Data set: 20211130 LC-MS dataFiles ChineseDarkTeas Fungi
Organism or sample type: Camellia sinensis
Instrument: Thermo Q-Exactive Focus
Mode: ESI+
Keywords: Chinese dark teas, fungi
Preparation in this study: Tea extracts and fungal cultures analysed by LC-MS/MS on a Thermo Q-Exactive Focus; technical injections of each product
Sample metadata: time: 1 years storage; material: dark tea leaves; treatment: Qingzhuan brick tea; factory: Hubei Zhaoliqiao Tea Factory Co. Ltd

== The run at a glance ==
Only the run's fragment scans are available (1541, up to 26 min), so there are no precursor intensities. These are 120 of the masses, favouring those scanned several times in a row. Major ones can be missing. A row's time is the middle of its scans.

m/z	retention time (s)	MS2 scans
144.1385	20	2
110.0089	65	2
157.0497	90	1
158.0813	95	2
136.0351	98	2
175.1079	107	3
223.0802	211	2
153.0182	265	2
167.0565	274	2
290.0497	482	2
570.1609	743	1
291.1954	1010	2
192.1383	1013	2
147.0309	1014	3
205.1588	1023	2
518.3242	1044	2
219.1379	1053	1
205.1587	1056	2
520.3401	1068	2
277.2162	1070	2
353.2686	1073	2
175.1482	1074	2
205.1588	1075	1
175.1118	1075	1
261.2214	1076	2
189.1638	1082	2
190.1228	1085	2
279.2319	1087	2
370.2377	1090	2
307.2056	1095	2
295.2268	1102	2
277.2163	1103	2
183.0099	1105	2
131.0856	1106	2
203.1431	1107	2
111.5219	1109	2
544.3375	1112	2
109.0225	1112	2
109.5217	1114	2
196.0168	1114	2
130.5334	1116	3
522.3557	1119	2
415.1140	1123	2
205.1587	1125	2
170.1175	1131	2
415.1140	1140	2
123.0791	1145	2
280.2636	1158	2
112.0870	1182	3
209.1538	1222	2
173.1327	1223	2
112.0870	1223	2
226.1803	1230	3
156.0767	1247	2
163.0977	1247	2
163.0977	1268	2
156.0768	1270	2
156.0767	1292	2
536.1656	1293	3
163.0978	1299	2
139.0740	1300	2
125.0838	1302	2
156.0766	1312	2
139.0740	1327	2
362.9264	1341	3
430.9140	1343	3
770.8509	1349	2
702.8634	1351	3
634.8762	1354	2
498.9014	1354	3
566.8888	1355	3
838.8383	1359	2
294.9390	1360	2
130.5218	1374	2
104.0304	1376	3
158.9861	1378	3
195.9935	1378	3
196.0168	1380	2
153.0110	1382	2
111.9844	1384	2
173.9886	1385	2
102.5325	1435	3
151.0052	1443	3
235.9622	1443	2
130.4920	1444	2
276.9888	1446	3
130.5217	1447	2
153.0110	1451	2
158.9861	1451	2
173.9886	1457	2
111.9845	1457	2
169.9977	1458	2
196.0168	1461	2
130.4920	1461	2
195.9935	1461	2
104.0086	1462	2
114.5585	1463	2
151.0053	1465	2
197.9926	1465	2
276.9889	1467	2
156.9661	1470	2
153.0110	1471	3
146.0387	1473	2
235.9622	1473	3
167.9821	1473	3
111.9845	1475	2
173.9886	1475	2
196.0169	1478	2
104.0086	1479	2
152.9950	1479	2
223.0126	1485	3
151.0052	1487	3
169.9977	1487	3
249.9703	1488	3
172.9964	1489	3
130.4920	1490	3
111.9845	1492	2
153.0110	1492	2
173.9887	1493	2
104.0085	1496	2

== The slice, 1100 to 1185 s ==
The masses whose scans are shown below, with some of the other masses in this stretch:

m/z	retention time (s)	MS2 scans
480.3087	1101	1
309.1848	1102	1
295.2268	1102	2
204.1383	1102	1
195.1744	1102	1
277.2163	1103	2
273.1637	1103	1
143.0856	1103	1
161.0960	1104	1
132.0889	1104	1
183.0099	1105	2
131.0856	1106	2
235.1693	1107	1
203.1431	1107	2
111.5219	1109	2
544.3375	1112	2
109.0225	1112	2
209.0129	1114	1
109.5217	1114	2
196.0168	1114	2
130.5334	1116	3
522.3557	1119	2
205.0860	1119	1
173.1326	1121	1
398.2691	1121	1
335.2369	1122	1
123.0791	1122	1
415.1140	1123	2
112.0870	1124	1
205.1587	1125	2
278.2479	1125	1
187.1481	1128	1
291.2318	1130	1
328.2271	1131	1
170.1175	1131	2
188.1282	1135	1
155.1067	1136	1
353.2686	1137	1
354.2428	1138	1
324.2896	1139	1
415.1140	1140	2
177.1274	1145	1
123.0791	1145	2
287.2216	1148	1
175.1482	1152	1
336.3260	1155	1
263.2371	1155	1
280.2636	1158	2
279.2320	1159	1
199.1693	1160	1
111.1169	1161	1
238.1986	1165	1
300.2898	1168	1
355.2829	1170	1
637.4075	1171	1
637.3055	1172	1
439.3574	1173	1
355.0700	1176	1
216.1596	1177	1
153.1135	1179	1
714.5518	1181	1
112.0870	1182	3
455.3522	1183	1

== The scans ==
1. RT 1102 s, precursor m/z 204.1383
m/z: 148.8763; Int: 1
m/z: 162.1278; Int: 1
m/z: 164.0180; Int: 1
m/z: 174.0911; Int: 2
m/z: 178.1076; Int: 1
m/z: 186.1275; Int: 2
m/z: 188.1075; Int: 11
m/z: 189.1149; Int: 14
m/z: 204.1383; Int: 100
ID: Likely formula C13H17NO ([M+H]+, ion C13H18NO+).
Annotated peaks: 204.1383 C13H18NO+ precursor; 189.1149 C12H15NO+•; 188.1075 C12H14NO+ (CH4 lost); 186.1275 C13H16N+ (H2O lost); 174.0911 C11H12NO+ (C2H6 lost); 162.1278 C11H16N+ (C2H2O lost)

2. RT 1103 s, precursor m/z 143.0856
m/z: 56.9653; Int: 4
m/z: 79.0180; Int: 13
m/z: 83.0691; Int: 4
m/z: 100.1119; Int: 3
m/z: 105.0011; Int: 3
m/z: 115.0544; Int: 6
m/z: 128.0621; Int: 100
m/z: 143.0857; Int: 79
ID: The ion is C11H11+.
Annotated peaks: 143.0857 C11H11+ precursor; 128.0621 C10H8+•; 115.0544 C9H7+ (C2H4 lost)

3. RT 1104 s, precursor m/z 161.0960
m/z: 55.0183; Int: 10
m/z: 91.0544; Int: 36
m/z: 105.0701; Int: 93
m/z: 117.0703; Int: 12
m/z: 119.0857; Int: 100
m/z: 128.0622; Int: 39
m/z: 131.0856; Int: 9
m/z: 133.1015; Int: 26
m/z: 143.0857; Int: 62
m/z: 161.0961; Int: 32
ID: The ion is C11H13O+.
Annotated peaks: 161.0961 C11H13O+ precursor; 143.0857 C11H11+ (H2O lost); 133.1015 C10H13+ (CO lost); 131.0856 C10H11+ (CH2O lost); 128.0622 C10H8+•; 119.0857 C9H11+ (C2H2O lost); 117.0703 C9H9+ (C2H4O lost); 105.0701 C8H9+ (C3H4O lost); 91.0544 C7H7+ (C4H6O lost); 55.0183 C3H3O+

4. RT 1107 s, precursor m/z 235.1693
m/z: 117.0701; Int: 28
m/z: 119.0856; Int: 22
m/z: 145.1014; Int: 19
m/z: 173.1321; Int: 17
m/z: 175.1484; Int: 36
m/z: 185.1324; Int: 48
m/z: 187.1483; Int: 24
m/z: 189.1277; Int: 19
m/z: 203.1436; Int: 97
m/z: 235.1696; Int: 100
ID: The ion is C15H23O2+.
Annotated peaks: 235.1696 C15H23O2+ precursor; 203.1436 C14H19O+ (CH4O lost); 189.1277 C13H17O+ (C2H6O lost); 187.1483 C14H19+ (CH4O2 lost); 185.1324 C14H17+; 175.1484 C13H19+ (C2H4O2 lost); 173.1321 C13H17+ (C2H6O2 lost); 145.1014 C11H13+ (C4H10O2 lost); 119.0856 C9H11+; 117.0701 C9H9+

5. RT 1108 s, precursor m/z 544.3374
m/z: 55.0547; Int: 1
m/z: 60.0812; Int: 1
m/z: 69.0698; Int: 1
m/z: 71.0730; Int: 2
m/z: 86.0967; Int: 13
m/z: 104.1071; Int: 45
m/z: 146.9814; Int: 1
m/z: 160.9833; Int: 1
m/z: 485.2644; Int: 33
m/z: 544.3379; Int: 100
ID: Likely formula C26H52NO7P ([M+Na]+, ion C26H52NNaO7P+). Class: Glycerophospholipids.
Annotated peaks: 544.3379 C26H52NNaO7P+ precursor; 485.2644 C23H43NaO7P+ (C3H9N lost); 104.1071 C5H14NO+; 86.0967 C5H12N+

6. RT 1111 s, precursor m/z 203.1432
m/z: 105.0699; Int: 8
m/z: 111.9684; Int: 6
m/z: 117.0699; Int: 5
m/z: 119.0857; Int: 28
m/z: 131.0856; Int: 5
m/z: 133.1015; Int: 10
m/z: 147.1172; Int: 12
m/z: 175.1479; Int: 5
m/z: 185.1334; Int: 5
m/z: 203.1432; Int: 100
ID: The ion is C14H19O+.
Annotated peaks: 203.1432 C14H19O+ precursor; 185.1334 C14H17+ (H2O lost); 175.1479 C13H19+ (CO lost); 147.1172 C11H15+ (C3H4O lost); 133.1015 C10H13+ (C4H6O lost); 131.0856 C10H11+ (C4H8O lost); 119.0857 C9H11+ (C5H8O lost); 117.0699 C9H9+ (C5H10O lost); 105.0699 C8H9+ (C6H10O lost)

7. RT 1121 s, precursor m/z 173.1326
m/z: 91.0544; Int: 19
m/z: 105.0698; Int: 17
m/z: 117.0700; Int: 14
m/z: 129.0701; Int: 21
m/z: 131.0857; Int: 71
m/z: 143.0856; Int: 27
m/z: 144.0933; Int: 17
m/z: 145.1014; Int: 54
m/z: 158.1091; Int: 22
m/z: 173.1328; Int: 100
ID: The ion is C13H17+.
Annotated peaks: 173.1328 C13H17+ precursor; 158.1091 C12H14+•; 145.1014 C11H13+ (C2H4 lost); 144.0933 C11H12+•; 143.0856 C11H11+ (C2H6 lost); 131.0857 C10H11+ (C3H6 lost); 129.0701 C10H9+ (C3H8 lost); 117.0700 C9H9+ (C4H8 lost); 105.0698 C8H9+ (C5H8 lost); 91.0544 C7H7+ (C6H10 lost)

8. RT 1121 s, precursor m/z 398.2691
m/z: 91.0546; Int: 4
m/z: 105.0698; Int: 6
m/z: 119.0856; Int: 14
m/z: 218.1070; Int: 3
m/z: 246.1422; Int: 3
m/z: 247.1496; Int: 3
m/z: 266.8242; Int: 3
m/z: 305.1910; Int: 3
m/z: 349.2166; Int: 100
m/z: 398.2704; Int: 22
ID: The ion is C25H36NO3+.
Annotated peaks: 398.2704 C25H36NO3+ precursor; 349.2166 C24H29O2+; 119.0856 C9H11+; 105.0698 C8H9+

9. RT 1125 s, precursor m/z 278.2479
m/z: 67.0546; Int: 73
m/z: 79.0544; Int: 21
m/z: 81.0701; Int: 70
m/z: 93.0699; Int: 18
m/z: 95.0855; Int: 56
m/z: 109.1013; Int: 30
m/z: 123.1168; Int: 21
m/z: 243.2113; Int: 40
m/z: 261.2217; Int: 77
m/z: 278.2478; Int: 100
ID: The ion is C18H32NO+.
Annotated peaks: 278.2478 C18H32NO+ precursor; 261.2217 C18H29O+ (NH3 lost); 243.2113 C18H27+ (H2O + NH3 lost); 123.1168 C9H15+; 109.1013 C8H13+; 95.0855 C7H11+; 93.0699 C7H9+; 81.0701 C6H9+; 79.0544 C6H7+; 67.0546 C5H7+

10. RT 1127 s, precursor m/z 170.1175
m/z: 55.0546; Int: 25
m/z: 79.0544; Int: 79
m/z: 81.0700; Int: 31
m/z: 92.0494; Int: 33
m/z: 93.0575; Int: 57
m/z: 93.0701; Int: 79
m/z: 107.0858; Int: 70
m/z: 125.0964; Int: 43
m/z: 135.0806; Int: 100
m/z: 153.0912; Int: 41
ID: The ion is C9H16NO2+.
Annotated peaks: 153.0912 C9H13O2+ (NH3 lost); 135.0806 C9H11O+ (H2O + NH3 lost); 125.0964 C8H13O+ (CH3NO lost); 107.0858 C8H11+ (CH5NO2 lost); 93.0701 C7H9+ (C2H7NO2 lost); 93.0575 C6H7N+•; 92.0494 C6H6N+; 81.0700 C6H9+ (C3H7NO2 lost); 79.0544 C6H7+ (C3H9NO2 lost); 55.0546 C4H7+

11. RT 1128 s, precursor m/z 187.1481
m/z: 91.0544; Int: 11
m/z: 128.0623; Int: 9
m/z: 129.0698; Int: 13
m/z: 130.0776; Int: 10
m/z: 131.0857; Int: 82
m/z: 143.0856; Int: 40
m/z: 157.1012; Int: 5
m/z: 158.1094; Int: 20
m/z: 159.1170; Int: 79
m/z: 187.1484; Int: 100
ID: The ion is C14H19+.
Annotated peaks: 187.1484 C14H19+ precursor; 159.1170 C12H15+ (C2H4 lost); 158.1094 C12H14+•; 157.1012 C12H13+ (C2H6 lost); 143.0856 C11H11+ (C3H8 lost); 131.0857 C10H11+ (C4H8 lost); 130.0776 C10H10+•; 129.0698 C10H9+ (C4H10 lost); 91.0544 C7H7+ (C7H12 lost)

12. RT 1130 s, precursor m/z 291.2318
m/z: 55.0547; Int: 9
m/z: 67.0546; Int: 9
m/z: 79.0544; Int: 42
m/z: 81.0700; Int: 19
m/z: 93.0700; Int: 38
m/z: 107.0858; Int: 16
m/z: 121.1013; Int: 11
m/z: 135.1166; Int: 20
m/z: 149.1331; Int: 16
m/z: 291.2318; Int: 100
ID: The ion is C19H31O2+. Class: Fatty Acyls.
Annotated peaks: 291.2318 C19H31O2+ precursor; 149.1331 C11H17+; 135.1166 C10H15+; 121.1013 C9H13+; 107.0858 C8H11+; 93.0700 C7H9+; 81.0700 C6H9+; 79.0544 C6H7+; 67.0546 C5H7+; 55.0547 C4H7+

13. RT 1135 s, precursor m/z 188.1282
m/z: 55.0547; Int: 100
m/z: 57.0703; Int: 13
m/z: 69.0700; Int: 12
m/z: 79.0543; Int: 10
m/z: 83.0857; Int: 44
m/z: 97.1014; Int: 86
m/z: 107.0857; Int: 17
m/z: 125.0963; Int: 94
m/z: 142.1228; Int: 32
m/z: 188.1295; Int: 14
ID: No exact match. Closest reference: Azelaic acid, O=C(O)CCCCCCCC(=O)O ([M+H]+ 189.1121), shifted by -0.9840 (+HN -O). That gives C9H17NO3 ([M+H]+). Likely change: O replaced by NH (such as acid to amide).
Annotated peaks: 188.1295 C9H18NO3+ precursor; 142.1228 C8H16NO+ (CH2O2 lost); 125.0963 C8H13O+ (CH5NO2 lost); 107.0857 C8H11+; 97.1014 C7H13+ (C2H5NO3 lost); 83.0857 C6H11+; 79.0543 C6H7+; 69.0700 C5H9+; 57.0703 C4H9+; 55.0547 C4H7+

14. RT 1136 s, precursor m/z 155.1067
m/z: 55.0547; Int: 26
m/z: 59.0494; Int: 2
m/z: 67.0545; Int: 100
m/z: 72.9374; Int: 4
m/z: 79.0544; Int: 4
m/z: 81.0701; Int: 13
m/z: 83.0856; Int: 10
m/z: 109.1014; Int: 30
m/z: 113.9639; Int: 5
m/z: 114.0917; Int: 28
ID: The ion is C9H15O2+.
Annotated peaks: 109.1014 C8H13+ (CH2O2 lost); 83.0856 C6H11+ (C3H4O2 lost); 81.0701 C6H9+ (C3H6O2 lost); 67.0545 C5H7+ (C4H8O2 lost); 55.0547 C4H7+

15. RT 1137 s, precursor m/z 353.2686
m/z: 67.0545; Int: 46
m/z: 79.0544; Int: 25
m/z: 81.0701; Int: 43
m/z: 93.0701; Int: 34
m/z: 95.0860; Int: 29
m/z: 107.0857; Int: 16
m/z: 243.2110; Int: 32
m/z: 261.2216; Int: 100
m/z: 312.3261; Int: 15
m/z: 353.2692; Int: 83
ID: [M+H]+ of MG 18:3, C21H36O4.
Annotated peaks: 353.2692 C21H37O4+ precursor; 261.2216 C18H29O+ (C3H8O3 lost); 243.2110 C18H27+; 107.0857 C8H11+; 95.0860 C7H11+; 93.0701 C7H9+; 81.0701 C6H9+; 79.0544 C6H7+; 67.0545 C5H7+

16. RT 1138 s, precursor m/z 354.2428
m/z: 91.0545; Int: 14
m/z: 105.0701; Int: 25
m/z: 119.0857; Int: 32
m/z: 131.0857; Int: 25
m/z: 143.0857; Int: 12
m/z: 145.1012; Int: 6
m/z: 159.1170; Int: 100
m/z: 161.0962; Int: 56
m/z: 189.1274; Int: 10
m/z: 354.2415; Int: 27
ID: Likely formula C23H28O2 ([M+NH4]+, ion C23H32NO2+).
Annotated peaks: 354.2415 C23H32NO2+ precursor; 189.1274 C13H17O+; 161.0962 C11H13O+; 159.1170 C12H15+; 145.1012 C11H13+; 143.0857 C11H11+; 131.0857 C10H11+; 119.0857 C9H11+; 105.0701 C8H9+; 91.0545 C7H7+

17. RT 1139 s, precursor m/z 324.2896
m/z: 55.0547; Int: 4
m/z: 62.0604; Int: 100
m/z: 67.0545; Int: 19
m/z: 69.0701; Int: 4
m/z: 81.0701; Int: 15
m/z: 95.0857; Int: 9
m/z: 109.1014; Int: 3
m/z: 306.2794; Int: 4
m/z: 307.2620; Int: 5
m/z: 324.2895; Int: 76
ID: [M+H]+ of NAE 18:2, C20H37NO2.
Annotated peaks: 324.2895 C20H38NO2+ precursor; 95.0857 C7H11+; 81.0701 C6H9+; 67.0545 C5H7+; 62.0604 C2H8NO+

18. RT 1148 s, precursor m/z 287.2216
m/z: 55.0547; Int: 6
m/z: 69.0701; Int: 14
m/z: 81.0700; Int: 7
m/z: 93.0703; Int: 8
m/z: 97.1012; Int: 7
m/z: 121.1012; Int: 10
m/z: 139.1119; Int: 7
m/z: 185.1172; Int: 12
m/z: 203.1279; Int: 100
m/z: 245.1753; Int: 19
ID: Likely formula C16H30O4 ([M+H]+, ion C16H31O4+). Class: Fatty Acyls.
Annotated peaks: 245.1753 C13H25O4+ (C3H6 lost); 203.1279 C10H19O4+ (C6H12 lost); 185.1172 C10H17O3+; 139.1119 C9H15O+; 121.1012 C9H13+; 97.1012 C7H13+; 93.0703 C7H9+; 81.0700 C6H9+; 69.0701 C5H9+; 55.0547 C4H7+

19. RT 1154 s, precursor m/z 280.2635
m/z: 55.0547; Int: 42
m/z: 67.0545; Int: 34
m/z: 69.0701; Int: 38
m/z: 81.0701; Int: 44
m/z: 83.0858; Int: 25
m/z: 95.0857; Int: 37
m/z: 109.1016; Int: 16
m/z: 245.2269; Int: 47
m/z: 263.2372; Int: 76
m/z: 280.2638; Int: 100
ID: The ion is C18H34NO+.
Annotated peaks: 280.2638 C18H34NO+ precursor; 263.2372 C18H31O+ (NH3 lost); 245.2269 C18H29+ (H2O + NH3 lost); 109.1016 C8H13+; 95.0857 C7H11+; 83.0858 C6H11+; 81.0701 C6H9+; 69.0701 C5H9+; 67.0545 C5H7+; 55.0547 C4H7+

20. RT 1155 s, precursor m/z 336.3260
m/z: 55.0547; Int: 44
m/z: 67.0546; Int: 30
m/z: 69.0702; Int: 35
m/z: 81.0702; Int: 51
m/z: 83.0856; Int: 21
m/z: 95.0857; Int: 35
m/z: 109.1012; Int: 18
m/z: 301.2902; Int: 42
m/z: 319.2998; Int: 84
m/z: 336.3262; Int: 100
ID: The ion is C22H42NO+.
Annotated peaks: 336.3262 C22H42NO+ precursor; 319.2998 C22H39O+ (NH3 lost); 301.2902 C22H37+ (H2O + NH3 lost); 109.1012 C8H13+; 95.0857 C7H11+; 83.0856 C6H11+; 81.0702 C6H9+; 69.0702 C5H9+; 67.0546 C5H7+; 55.0547 C4H7+

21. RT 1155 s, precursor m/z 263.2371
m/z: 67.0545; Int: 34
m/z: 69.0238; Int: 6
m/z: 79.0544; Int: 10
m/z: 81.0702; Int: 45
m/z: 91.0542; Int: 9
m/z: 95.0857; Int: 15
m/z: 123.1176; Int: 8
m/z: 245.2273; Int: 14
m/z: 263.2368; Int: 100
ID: The ion is C18H31O+.
Annotated peaks: 263.2368 C18H31O+ precursor; 245.2273 C18H29+ (H2O lost); 123.1176 C9H15+; 95.0857 C7H11+; 91.0542 C7H7+; 81.0702 C6H9+; 79.0544 C6H7+; 67.0545 C5H7+

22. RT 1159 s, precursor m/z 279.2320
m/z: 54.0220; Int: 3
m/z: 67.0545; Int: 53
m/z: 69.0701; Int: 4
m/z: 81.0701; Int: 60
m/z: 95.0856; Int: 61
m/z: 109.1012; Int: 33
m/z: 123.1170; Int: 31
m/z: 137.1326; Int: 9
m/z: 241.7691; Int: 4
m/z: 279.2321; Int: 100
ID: The ion is C18H31O2+. Class: Fatty Acyls.
Annotated peaks: 279.2321 C18H31O2+ precursor; 137.1326 C10H17+; 123.1170 C9H15+; 109.1012 C8H13+; 95.0856 C7H11+; 81.0701 C6H9+; 69.0701 C5H9+; 67.0545 C5H7+

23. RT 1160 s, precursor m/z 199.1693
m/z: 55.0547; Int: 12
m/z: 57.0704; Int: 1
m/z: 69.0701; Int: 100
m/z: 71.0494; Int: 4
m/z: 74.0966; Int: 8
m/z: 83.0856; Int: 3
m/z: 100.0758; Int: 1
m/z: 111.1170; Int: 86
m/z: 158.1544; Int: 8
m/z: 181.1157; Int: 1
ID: The ion is C12H23O2+.
Annotated peaks: 111.1170 C8H15+ (C4H8O2 lost); 71.0494 C4H7O+; 69.0701 C5H9+; 55.0547 C4H7+

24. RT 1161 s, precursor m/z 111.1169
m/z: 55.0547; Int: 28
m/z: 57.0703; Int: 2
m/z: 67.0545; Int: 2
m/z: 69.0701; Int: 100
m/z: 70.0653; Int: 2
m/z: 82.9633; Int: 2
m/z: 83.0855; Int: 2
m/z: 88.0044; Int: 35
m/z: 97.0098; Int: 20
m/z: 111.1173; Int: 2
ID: The ion is C8H15+.
Annotated peaks: 111.1173 C8H15+ precursor; 69.0701 C5H9+ (C3H6 lost); 55.0547 C4H7+ (C4H8 lost)

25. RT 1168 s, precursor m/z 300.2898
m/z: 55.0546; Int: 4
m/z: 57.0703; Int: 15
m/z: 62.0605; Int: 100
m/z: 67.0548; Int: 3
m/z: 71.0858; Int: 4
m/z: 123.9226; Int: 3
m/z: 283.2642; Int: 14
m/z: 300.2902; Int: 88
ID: [M+H]+ of Palmitoylethanolamide (C18H37NO2); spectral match. C(CCCCCCCCCCCCC)CC(=O)NCCO Lipid shorthand: NAE 16:0. Branching and double-bond position are not determined by this spectrum. Class: Organic acids and derivatives / Carboximidic acids and derivatives.
Annotated peaks: 300.2902 C18H38NO2+ precursor; 283.2642 C18H35O2+ (NH3 lost); 71.0858 C5H11+; 67.0548 C5H7+; 62.0605 C2H8NO+; 57.0703 C4H9+; 55.0546 C4H7+

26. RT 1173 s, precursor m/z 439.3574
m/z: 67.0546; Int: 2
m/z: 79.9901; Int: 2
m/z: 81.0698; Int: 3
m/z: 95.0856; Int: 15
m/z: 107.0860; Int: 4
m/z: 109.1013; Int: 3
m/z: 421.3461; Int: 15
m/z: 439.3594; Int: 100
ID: The ion is C30H47O2+.
Annotated peaks: 439.3594 C30H47O2+ precursor; 421.3461 C30H45O+ (H2O lost); 109.1013 C8H13+; 107.0860 C8H11+; 95.0856 C7H11+; 81.0698 C6H9+; 79.9901 C4O2+•; 67.0546 C5H7+

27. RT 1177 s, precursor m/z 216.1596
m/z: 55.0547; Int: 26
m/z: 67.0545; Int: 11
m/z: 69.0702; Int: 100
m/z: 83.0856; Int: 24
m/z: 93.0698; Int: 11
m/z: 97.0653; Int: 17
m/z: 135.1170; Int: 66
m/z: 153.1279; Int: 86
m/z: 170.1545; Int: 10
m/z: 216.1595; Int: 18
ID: Level 3: related to the [M+H-H2O]+ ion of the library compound, CCCC(C)CC(CN)CC(=O)O, with +CH2O2 (+46.0055 Da). That gives C11H22NO3+. The formula is firmer than the structure.
Annotated peaks: 216.1595 C11H22NO3+ precursor; 170.1545 C10H20NO+ (CH2O2 lost); 153.1279 C10H17O+ (CH5NO2 lost); 135.1170 C10H15+; 97.0653 C6H9O+; 93.0698 C7H9+; 83.0856 C6H11+; 69.0702 C5H9+; 67.0545 C5H7+; 55.0547 C4H7+

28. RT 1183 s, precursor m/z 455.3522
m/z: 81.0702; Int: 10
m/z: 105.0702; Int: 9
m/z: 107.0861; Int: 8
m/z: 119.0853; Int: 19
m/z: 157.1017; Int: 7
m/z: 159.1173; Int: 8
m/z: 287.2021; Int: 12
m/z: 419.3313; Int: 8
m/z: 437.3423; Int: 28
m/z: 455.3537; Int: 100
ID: The ion is C30H47O3+. Class: Prenol lipids.
Annotated peaks: 455.3537 C30H47O3+ precursor; 437.3423 C30H45O2+ (H2O lost); 419.3313 C30H43O+ (2 H2O lost); 159.1173 C12H15+; 157.1017 C12H13+; 119.0853 C9H11+; 107.0861 C8H11+; 105.0702 C8H9+; 81.0702 C6H9+

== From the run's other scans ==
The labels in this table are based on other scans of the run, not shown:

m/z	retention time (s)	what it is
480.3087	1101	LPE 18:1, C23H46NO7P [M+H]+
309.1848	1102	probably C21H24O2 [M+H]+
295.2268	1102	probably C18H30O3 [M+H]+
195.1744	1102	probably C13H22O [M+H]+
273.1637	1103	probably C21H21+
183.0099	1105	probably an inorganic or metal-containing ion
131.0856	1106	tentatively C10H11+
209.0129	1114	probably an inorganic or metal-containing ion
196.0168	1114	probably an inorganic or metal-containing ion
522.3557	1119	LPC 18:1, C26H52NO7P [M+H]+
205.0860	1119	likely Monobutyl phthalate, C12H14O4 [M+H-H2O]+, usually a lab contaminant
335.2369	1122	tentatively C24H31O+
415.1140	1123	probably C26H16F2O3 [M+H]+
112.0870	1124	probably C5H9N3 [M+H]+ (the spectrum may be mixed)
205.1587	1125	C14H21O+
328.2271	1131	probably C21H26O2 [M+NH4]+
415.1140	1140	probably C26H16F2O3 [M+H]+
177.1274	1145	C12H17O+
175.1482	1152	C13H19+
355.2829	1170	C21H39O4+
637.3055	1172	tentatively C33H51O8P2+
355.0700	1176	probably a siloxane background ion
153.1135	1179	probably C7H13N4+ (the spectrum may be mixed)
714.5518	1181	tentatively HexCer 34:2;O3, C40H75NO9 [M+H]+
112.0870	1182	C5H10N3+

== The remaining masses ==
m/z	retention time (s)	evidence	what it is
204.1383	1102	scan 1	probably C13H17NO [M+H]+
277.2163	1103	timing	probably [M+H-H2O]+ of the molecule that gives 295.2268 (C18H30O3)
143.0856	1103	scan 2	C11H11+
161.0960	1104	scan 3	C11H13O+
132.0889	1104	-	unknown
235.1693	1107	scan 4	C15H23O2+
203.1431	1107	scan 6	C14H19O+
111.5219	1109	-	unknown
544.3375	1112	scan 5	probably C26H52NO7P [M+Na]+
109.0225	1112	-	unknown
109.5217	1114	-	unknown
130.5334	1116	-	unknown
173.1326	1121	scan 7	C13H17+
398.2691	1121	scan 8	C25H36NO3+
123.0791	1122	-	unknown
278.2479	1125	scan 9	C18H32NO+
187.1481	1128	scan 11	C14H19+
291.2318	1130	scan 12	C19H31O2+
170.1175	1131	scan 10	C9H16NO2+
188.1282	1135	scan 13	probably C9H17NO3 [M+H]+
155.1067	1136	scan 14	C9H15O2+
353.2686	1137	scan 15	MG 18:3, C21H36O4 [M+H]+
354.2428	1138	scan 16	probably C23H28O2 [M+NH4]+
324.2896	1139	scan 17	NAE 18:2, C20H37NO2 [M+H]+
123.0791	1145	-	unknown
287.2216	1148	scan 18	probably C16H30O4 [M+H]+
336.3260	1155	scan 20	C22H42NO+
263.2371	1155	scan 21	C18H31O+
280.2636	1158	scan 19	C18H34NO+
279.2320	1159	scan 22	C18H31O2+
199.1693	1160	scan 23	C12H23O2+
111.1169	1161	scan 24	C8H15+
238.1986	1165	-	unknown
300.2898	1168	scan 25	putatively Palmitoylethanolamide or an isomer, C18H37NO2 [M+H]+
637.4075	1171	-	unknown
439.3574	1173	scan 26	C30H47O2+
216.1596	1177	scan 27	C11H22NO3+
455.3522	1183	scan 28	C30H47O3+

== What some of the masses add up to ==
- At 1102 s, 2 masses probably come from one molecule, C18H30O3: 295.2268 [M+H]+ and 277.2163 [M+H-H2O]+.